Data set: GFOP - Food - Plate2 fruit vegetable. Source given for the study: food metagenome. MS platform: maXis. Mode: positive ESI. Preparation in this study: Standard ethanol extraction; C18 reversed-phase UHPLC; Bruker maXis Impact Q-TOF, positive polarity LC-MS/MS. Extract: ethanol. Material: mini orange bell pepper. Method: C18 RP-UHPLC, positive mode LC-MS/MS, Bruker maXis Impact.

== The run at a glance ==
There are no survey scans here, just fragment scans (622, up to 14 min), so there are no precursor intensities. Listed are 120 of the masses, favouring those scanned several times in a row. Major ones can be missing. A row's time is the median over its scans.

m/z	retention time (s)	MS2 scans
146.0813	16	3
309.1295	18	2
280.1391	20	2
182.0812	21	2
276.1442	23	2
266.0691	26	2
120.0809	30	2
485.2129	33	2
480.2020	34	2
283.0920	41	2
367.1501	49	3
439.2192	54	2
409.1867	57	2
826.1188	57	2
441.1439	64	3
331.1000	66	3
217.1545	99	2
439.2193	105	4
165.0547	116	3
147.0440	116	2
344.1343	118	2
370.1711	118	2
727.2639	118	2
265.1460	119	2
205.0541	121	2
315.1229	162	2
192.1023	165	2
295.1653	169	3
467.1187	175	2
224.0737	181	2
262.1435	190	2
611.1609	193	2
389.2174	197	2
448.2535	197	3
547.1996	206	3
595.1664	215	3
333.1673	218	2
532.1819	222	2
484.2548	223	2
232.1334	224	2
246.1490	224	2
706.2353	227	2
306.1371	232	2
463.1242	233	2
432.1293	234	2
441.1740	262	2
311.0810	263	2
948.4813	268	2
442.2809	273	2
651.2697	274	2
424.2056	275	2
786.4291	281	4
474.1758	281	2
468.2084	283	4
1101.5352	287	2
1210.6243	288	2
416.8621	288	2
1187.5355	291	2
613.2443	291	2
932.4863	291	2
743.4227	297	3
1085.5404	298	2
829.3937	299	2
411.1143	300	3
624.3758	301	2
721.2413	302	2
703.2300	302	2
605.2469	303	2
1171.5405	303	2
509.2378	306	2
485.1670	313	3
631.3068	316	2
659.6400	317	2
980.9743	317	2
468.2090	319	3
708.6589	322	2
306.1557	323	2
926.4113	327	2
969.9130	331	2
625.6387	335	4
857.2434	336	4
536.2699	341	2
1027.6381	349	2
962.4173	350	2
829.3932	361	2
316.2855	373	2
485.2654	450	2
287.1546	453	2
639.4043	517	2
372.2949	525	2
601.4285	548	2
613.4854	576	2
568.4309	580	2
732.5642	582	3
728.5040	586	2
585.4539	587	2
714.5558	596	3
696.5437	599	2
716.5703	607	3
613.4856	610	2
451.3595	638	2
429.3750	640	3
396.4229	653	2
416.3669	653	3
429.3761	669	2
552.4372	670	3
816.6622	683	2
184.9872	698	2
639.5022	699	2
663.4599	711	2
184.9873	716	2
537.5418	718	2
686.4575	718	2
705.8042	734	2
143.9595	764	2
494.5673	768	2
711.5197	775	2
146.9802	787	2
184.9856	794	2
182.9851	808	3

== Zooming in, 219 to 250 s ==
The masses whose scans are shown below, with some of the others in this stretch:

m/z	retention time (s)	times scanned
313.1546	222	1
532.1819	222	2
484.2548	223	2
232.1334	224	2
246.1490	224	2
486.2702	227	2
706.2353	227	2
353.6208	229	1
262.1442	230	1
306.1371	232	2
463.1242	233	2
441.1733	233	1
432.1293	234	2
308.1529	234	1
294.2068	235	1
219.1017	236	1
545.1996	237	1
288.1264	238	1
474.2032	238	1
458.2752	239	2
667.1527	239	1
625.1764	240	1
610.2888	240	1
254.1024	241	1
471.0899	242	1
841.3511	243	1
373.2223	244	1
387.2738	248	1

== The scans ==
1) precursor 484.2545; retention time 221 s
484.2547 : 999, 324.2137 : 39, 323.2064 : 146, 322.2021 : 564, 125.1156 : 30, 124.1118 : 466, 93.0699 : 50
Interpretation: Ion C24H38NO9+, likely [M+H]+ of C24H37NO9; structure open. (p = 0.83).
Fragment ions: m/z 93.0699 C7H9+ | m/z 124.1118 C8H14N+ | m/z 322.2021 C18H28NO4+ | m/z 484.2547 C24H38NO9+ precursor

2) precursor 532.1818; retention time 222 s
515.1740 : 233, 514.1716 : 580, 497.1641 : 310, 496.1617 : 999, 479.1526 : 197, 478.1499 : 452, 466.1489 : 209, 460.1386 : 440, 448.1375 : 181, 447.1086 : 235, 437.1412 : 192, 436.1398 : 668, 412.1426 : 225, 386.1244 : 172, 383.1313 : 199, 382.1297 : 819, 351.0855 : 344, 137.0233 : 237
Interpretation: Ion C26H30NO11+, likely [M+H]+ of C26H29NO11; structure open. (p = 0.91).
Fragment ions: m/z 137.0233 C7H5O3+ | m/z 351.0855 C20H15O6+ | m/z 382.1297 C21H20NO6+ | m/z 386.1244 C20H20NO7+ | m/z 436.1398 C24H22NO7+ | m/z 447.1086 C25H19O8+ | m/z 448.1375 C22H24O10+• | m/z 460.1386 C26H22NO7+ | m/z 466.1489 C25H24NO8+ | m/z 478.1499 C26H24NO8+ | m/z 496.1617 C26H26NO9+ | m/z 514.1716 C26H28NO10+

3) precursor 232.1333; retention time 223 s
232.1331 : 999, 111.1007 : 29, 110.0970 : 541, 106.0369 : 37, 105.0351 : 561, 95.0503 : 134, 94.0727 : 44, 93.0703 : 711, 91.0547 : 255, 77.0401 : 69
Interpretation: Tentative composition C14H18NO2+. Another ion of the same compound would help confirm this. (p = 0.78).
Fragment ions: m/z 91.0547 C7H7+ | m/z 93.0703 C7H9+ | m/z 95.0503 C6H7O+ | m/z 110.0970 C7H12N+ | m/z 232.1331 C14H18NO2+ precursor

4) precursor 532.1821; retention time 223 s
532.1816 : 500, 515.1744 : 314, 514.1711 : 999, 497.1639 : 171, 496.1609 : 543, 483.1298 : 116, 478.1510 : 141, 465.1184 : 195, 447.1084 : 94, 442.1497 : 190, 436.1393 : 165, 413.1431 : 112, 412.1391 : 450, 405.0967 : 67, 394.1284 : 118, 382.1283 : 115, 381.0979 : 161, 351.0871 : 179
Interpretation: Ion C26H30NO11+, likely [M+H]+ of C26H29NO11; structure open. (p = 0.97).
Fragment ions: m/z 351.0871 C20H15O6+ | m/z 381.0979 C21H17O7+ | m/z 382.1283 C21H20NO6+ | m/z 394.1284 C22H20NO6+ | m/z 405.0967 C23H17O7+ | m/z 412.1391 C22H22NO7+ | m/z 436.1393 C24H22NO7+ | m/z 442.1497 C23H24NO8+ | m/z 447.1084 C25H19O8+ | m/z 465.1184 C25H21O9+ | m/z 478.1510 C26H24NO8+ | m/z 483.1298 C25H23O10+ | m/z 496.1609 C26H26NO9+ | m/z 514.1711 C26H28NO10+ | m/z 532.1816 C26H30NO11+ precursor

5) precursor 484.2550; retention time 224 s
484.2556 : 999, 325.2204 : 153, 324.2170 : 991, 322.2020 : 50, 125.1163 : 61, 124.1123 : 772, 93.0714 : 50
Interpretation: Ion C24H38NO9+, likely [M+H]+ of C24H37NO9; structure open. A better scan would help confirm this. (p = 0.77).
Fragment ions: m/z 124.1123 C8H14N+ | m/z 322.2020 C18H28NO4+ | m/z 324.2170 C18H30NO4+ | m/z 484.2556 C24H38NO9+ precursor

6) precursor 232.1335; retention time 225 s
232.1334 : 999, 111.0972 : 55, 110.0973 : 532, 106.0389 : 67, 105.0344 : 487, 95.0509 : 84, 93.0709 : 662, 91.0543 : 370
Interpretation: Likely [(1R,5S)-8-azabicyclo[3.2.1]octan-3-yl] benzoate, O=C(OC1CC2CCC(C1)N2)c1ccccc1 (C14H17NO2, [M+H]+). (p = 0.70). Class: Benzene and substituted derivatives.
Fragment ions: m/z 91.0543 C7H7+ | m/z 93.0709 C7H9+ | m/z 105.0344 C7H5O+ benzoyl | m/z 110.0973 C7H12N+ | m/z 232.1334 C14H18NO2+ precursor
Candidates for C14H17NO2 [M+H]+, with the chance of each: [(1R,5S)-8-azabicyclo[3.2.1]octan-3-yl] benzoate, O=C(OC1CC2CCC(C1)N2)c1ccccc1, p=0.70 | something else, p=0.30

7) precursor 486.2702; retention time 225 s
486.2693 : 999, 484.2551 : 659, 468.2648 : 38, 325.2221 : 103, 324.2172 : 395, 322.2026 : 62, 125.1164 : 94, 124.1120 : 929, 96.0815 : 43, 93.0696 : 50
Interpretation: Ion formula C24H40NO9+; adduct and structure open. (p = 0.91).
Fragment ions: m/z 93.0696 C7H9+ | m/z 96.0815 C6H10N+ | m/z 124.1120 C8H14N+ | m/z 322.2026 C18H28NO4+ | m/z 324.2172 C18H30NO4+ | m/z 486.2693 C24H40NO9+ precursor

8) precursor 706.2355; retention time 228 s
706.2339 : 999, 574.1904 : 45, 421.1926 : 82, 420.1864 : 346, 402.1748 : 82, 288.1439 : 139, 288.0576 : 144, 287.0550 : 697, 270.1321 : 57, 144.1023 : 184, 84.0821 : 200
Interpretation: Ion C33H40NO16+, likely [M+H]+ of C33H39NO16; structure open. (p = 0.85). Class: Flavonoids.
Fragment ions: m/z 144.1023 C7H14NO2+ | m/z 287.0550 C15H11O6+ | m/z 288.1439 C13H22NO6+ | m/z 420.1864 C18H30NO10+ | m/z 706.2339 C33H40NO16+ precursor

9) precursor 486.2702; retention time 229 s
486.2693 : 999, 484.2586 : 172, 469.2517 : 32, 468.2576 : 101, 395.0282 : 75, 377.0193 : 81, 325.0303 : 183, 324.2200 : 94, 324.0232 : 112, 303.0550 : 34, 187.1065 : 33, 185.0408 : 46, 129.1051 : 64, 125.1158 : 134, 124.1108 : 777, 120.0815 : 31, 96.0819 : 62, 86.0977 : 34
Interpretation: Tentative composition C24H40NO9+. A better scan would help confirm this.

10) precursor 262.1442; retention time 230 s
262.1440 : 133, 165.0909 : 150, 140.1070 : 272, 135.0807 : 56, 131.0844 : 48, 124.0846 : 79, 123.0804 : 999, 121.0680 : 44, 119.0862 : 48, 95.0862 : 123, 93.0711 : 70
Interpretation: Ion formula C15H20NO3+; adduct and structure open. (p = 0.96).
Fragment ions: m/z 95.0862 C7H11+ | m/z 119.0862 C9H11+ | m/z 123.0804 C8H11O+ | m/z 135.0807 C9H11O+ | m/z 140.1070 C8H14NO+ | m/z 165.0909 C10H13O2+ | m/z 262.1440 C15H20NO3+ precursor

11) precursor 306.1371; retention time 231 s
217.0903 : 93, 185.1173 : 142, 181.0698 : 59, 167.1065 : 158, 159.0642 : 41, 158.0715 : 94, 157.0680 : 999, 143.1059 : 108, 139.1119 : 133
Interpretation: Ion formula C13H24NO5S+; adduct and structure open. (p = 0.93). Class: Carboxylic acids and derivatives.
Fragment ions: m/z 139.1119 C9H15O+ | m/z 157.0680 C8H13OS+ | m/z 167.1065 C10H15O2+ | m/z 185.1173 C10H17O3+ | m/z 217.0903 C10H17O3S+

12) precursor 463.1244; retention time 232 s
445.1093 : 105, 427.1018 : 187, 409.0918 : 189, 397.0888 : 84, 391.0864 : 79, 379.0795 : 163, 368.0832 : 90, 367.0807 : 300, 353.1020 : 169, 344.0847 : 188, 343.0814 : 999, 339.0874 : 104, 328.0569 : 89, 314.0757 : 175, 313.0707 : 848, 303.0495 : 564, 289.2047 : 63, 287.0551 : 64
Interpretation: Ion formula C22H23O11+; adduct and structure open. (p = 1.00). Class: Flavonoids.
Fragment ions: m/z 287.0551 C15H11O6+ | m/z 303.0495 C15H11O7+ | m/z 313.0707 C17H13O6+ | m/z 339.0874 C19H15O6+ | m/z 343.0814 C18H15O7+ | m/z 353.1020 C20H17O6+ | m/z 367.0807 C20H15O7+ | m/z 409.0918 C22H17O8+ | m/z 427.1018 C22H19O9+

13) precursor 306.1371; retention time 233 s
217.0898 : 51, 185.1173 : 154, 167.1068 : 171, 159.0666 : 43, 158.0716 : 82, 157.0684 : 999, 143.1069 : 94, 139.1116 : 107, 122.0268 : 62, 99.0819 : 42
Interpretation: Ion formula C13H24NO5S+; adduct and structure open. (p = 0.93). Class: Carboxylic acids and derivatives.
Fragment ions: m/z 122.0268 C3H8NO2S+ | m/z 139.1116 C9H15O+ | m/z 143.1069 C8H15O2+ | m/z 157.0684 C8H13OS+ | m/z 167.1068 C10H15O2+ | m/z 185.1173 C10H17O3+ | m/z 217.0898 C10H17O3S+

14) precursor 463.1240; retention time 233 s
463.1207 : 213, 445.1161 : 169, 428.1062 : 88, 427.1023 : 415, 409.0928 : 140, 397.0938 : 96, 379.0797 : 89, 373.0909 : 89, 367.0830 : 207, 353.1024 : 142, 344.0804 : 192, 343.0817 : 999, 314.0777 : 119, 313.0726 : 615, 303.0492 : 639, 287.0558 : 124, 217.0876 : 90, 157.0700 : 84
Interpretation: Ion formula C22H23O11+; adduct and structure open. (p = 1.00). Class: Flavonoids.
Fragment ions: m/z 287.0558 C15H11O6+ | m/z 303.0492 C15H11O7+ | m/z 313.0726 C17H13O6+ | m/z 343.0817 C18H15O7+ | m/z 353.1024 C20H17O6+ | m/z 367.0830 C20H15O7+ | m/z 373.0909 C19H17O8+ | m/z 397.0938 C21H17O8+ | m/z 409.0928 C22H17O8+ | m/z 427.1023 C22H19O9+ | m/z 463.1207 C22H23O11+ precursor

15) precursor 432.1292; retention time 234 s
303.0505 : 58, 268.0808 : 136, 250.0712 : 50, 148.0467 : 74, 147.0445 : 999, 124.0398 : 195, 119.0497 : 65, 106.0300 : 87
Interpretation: Ion C21H22NO9+, likely [M+H]+ of C21H21NO9; structure open. (p = 0.92).
Fragment ions: m/z 119.0497 C8H7O+ | m/z 124.0398 C6H6NO2+ | m/z 147.0445 C9H7O2+ | m/z 250.0712 C12H12NO5+ | m/z 303.0505 C15H11O7+
Candidates for C21H21NO9 [M+H]+, with the chance of each: O=C(C=Cc1ccc(O)cc1)OC1OC(COC(=O)c2cccnc2)C(O)C(O)C1O (in silico), p=0.15 | O=C(C=Cc1ccc(O)cc1)OCC1OC(OC(=O)c2cccnc2)C(O)C(O)C1O (in silico), p=0.04 | something else, p=0.81

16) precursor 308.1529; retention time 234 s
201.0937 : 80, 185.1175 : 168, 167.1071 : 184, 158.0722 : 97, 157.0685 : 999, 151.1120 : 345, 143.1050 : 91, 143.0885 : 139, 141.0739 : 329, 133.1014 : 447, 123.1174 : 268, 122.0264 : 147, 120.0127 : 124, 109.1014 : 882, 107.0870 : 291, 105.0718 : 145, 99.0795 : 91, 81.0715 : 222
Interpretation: Ion C13H26NO5S+, likely [M+H]+ of C13H25NO5S; structure open. (p = 0.78).
Fragment ions: m/z 109.1014 C8H13+ | m/z 122.0264 C3H8NO2S+ | m/z 123.1174 C9H15+ | m/z 133.1014 C10H13+ | m/z 141.0739 C8H13S+ | m/z 143.0885 C8H15S+ | m/z 151.1120 C10H15O+ | m/z 157.0685 C8H13OS+ | m/z 167.1071 C10H15O2+ | m/z 185.1175 C10H17O3+

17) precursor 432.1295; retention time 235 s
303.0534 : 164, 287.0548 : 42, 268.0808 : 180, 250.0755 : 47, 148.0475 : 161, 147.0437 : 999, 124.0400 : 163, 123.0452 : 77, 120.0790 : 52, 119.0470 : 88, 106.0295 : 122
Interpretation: Ion C21H22NO9+, likely [M+H]+ of C21H21NO9; structure open. (p = 0.91).
Fragment ions: m/z 106.0295 C6H4NO+ | m/z 123.0452 C7H7O2+ | m/z 124.0400 C6H6NO2+ | m/z 147.0437 C9H7O2+ | m/z 287.0548 C15H11O6+
Candidates for C21H21NO9 [M+H]+, with the chance of each: O=C(C=Cc1ccc(O)cc1)OC1OC(COC(=O)c2cccnc2)C(O)C(O)C1O (in silico), p=0.15 | O=C(C=Cc1ccc(O)cc1)OCC1OC(OC(=O)c2cccnc2)C(O)C(O)C1O (in silico), p=0.04 | something else, p=0.81

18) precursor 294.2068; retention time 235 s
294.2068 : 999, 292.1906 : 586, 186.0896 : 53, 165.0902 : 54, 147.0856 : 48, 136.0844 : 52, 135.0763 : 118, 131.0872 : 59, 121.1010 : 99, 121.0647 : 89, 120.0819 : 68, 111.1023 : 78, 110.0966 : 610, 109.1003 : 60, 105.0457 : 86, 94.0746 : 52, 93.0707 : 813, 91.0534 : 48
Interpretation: Ion formula C17H28NO3+; adduct and structure open. (p = 0.97).
Fragment ions: m/z 93.0707 C7H9+ | m/z 110.0966 C7H12N+ | m/z 120.0819 C8H10N+ | m/z 121.0647 C8H9O+ | m/z 121.1010 C9H13+ | m/z 294.2068 C17H28NO3+ precursor

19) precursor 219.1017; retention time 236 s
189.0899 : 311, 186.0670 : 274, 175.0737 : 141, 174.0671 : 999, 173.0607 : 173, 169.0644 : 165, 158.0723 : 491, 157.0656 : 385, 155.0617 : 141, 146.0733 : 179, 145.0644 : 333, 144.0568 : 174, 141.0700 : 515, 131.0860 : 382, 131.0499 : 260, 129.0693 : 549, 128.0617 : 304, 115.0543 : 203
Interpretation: Ion formula C13H15O3+; adduct and structure open. (p = 1.00).
Fragment ions: m/z 115.0543 C9H7+ | m/z 128.0617 C10H8+• | m/z 129.0693 C10H9+ | m/z 131.0499 C9H7O+ | m/z 131.0860 C10H11+ | m/z 141.0700 C11H9+ | m/z 144.0568 C10H8O+• | m/z 145.0644 C10H9O+ | m/z 146.0733 C10H10O+• | m/z 157.0656 C11H9O+ | m/z 158.0723 C11H10O+• | m/z 169.0644 C12H9O+ | m/z 173.0607 C11H9O2+ | m/z 174.0671 C11H10O2+• | m/z 186.0670 C12H10O2+•

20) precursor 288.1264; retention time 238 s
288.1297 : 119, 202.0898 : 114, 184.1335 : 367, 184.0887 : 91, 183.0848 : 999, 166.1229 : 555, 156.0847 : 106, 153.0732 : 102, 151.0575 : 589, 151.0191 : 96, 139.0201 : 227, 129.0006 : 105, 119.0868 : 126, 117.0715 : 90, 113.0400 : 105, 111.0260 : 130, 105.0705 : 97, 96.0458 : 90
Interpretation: Ion formula C13H22NO4S+; adduct and structure open. (p = 0.94). Class: Carboxylic acids and derivatives.
Fragment ions: m/z 105.0705 C8H9+ | m/z 111.0260 C6H7S+ | m/z 129.0006 C5H5O2S+ | m/z 151.0575 C9H11S+ | m/z 153.0732 C9H13S+ | m/z 156.0847 C8H14NS+ | m/z 166.1229 C10H16NO+ | m/z 183.0848 C10H15OS+ | m/z 184.1335 C10H18NO2+ | m/z 202.0898 C9H16NO2S+ | m/z 288.1297 C13H22NO4S+ precursor

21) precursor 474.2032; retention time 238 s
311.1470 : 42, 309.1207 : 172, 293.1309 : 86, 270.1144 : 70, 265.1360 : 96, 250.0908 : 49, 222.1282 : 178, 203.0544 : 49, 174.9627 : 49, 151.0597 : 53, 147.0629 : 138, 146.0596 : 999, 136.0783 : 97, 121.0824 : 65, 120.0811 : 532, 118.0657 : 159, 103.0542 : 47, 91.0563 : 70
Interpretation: Ion C27H28N3O5+, likely [M+H]+ of C27H27N3O5; structure open. (p = 0.70).
Fragment ions: m/z 103.0542 C8H7+ | m/z 118.0657 C8H8N+ | m/z 120.0811 C8H10N+ | m/z 146.0596 C9H8NO+ | m/z 151.0597 C5H11O5+ | m/z 222.1282 C16H16N+

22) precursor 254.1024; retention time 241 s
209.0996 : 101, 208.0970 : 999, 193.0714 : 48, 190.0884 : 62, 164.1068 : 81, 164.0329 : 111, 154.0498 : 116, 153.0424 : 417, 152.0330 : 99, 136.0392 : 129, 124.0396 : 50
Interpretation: Ion C12H16NO5+, likely [M+H]+ of C12H15NO5; structure open. (p = 1.00).
Fragment ions: m/z 124.0396 C6H6NO2+ | m/z 136.0392 C7H6NO2+ | m/z 153.0424 C7H7NO3+• | m/z 154.0498 C7H8NO3+ | m/z 164.1068 C10H14NO+ | m/z 208.0970 C11H14NO3+

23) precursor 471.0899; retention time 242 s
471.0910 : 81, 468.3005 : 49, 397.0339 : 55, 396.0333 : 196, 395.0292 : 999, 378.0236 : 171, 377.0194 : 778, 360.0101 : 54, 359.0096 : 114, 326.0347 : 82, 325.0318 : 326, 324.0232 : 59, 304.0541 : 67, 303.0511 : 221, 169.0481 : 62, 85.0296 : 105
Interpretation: Ion formula C21H20NaO11+; adduct and structure open. Some main peaks are unassigned, so the spectrum may be mixed.

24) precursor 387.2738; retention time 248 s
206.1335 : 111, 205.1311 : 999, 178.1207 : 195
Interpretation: Ion formula C20H36N4NaO2+; adduct and structure open. (p = 0.98).
Fragment ions: m/z 178.1207 C9H17NNaO+ | m/z 205.1311 C10H18N2NaO+

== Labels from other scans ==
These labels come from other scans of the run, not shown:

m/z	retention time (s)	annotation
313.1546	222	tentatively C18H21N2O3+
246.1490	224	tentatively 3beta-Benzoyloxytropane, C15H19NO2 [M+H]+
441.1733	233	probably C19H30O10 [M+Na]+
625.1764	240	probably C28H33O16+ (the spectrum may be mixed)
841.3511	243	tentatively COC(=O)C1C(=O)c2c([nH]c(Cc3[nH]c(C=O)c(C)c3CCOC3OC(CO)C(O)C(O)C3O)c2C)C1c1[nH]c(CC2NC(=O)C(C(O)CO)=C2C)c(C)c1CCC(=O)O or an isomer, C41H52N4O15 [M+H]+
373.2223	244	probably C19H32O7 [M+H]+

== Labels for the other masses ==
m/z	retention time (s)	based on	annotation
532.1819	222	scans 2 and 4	probably C26H29NO11 [M+H]+
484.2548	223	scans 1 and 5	probably C24H37NO9 [M+H]+
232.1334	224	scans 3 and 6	likely [(1R,5S)-8-azabicyclo[3.2.1]octan-3-yl] benzoate, C14H17NO2 [M+H]+
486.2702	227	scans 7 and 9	C24H40NO9+
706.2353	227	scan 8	probably C33H39NO16 [M+H]+
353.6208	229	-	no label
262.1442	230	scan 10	C15H20NO3+
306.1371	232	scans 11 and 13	C13H24NO5S+
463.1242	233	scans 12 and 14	C22H23O11+
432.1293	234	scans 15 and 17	probably C21H21NO9 [M+H]+
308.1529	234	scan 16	probably C13H25NO5S [M+H]+
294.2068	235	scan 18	C17H28NO3+
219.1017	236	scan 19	C13H15O3+
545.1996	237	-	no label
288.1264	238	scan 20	C13H22NO4S+
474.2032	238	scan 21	probably C27H27N3O5 [M+H]+
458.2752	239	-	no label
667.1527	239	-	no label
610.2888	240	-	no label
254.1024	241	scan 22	probably C12H15NO5 [M+H]+
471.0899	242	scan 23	probably C21H20NaO11+ (the spectrum may be mixed)
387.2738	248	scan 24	C20H36N4NaO2+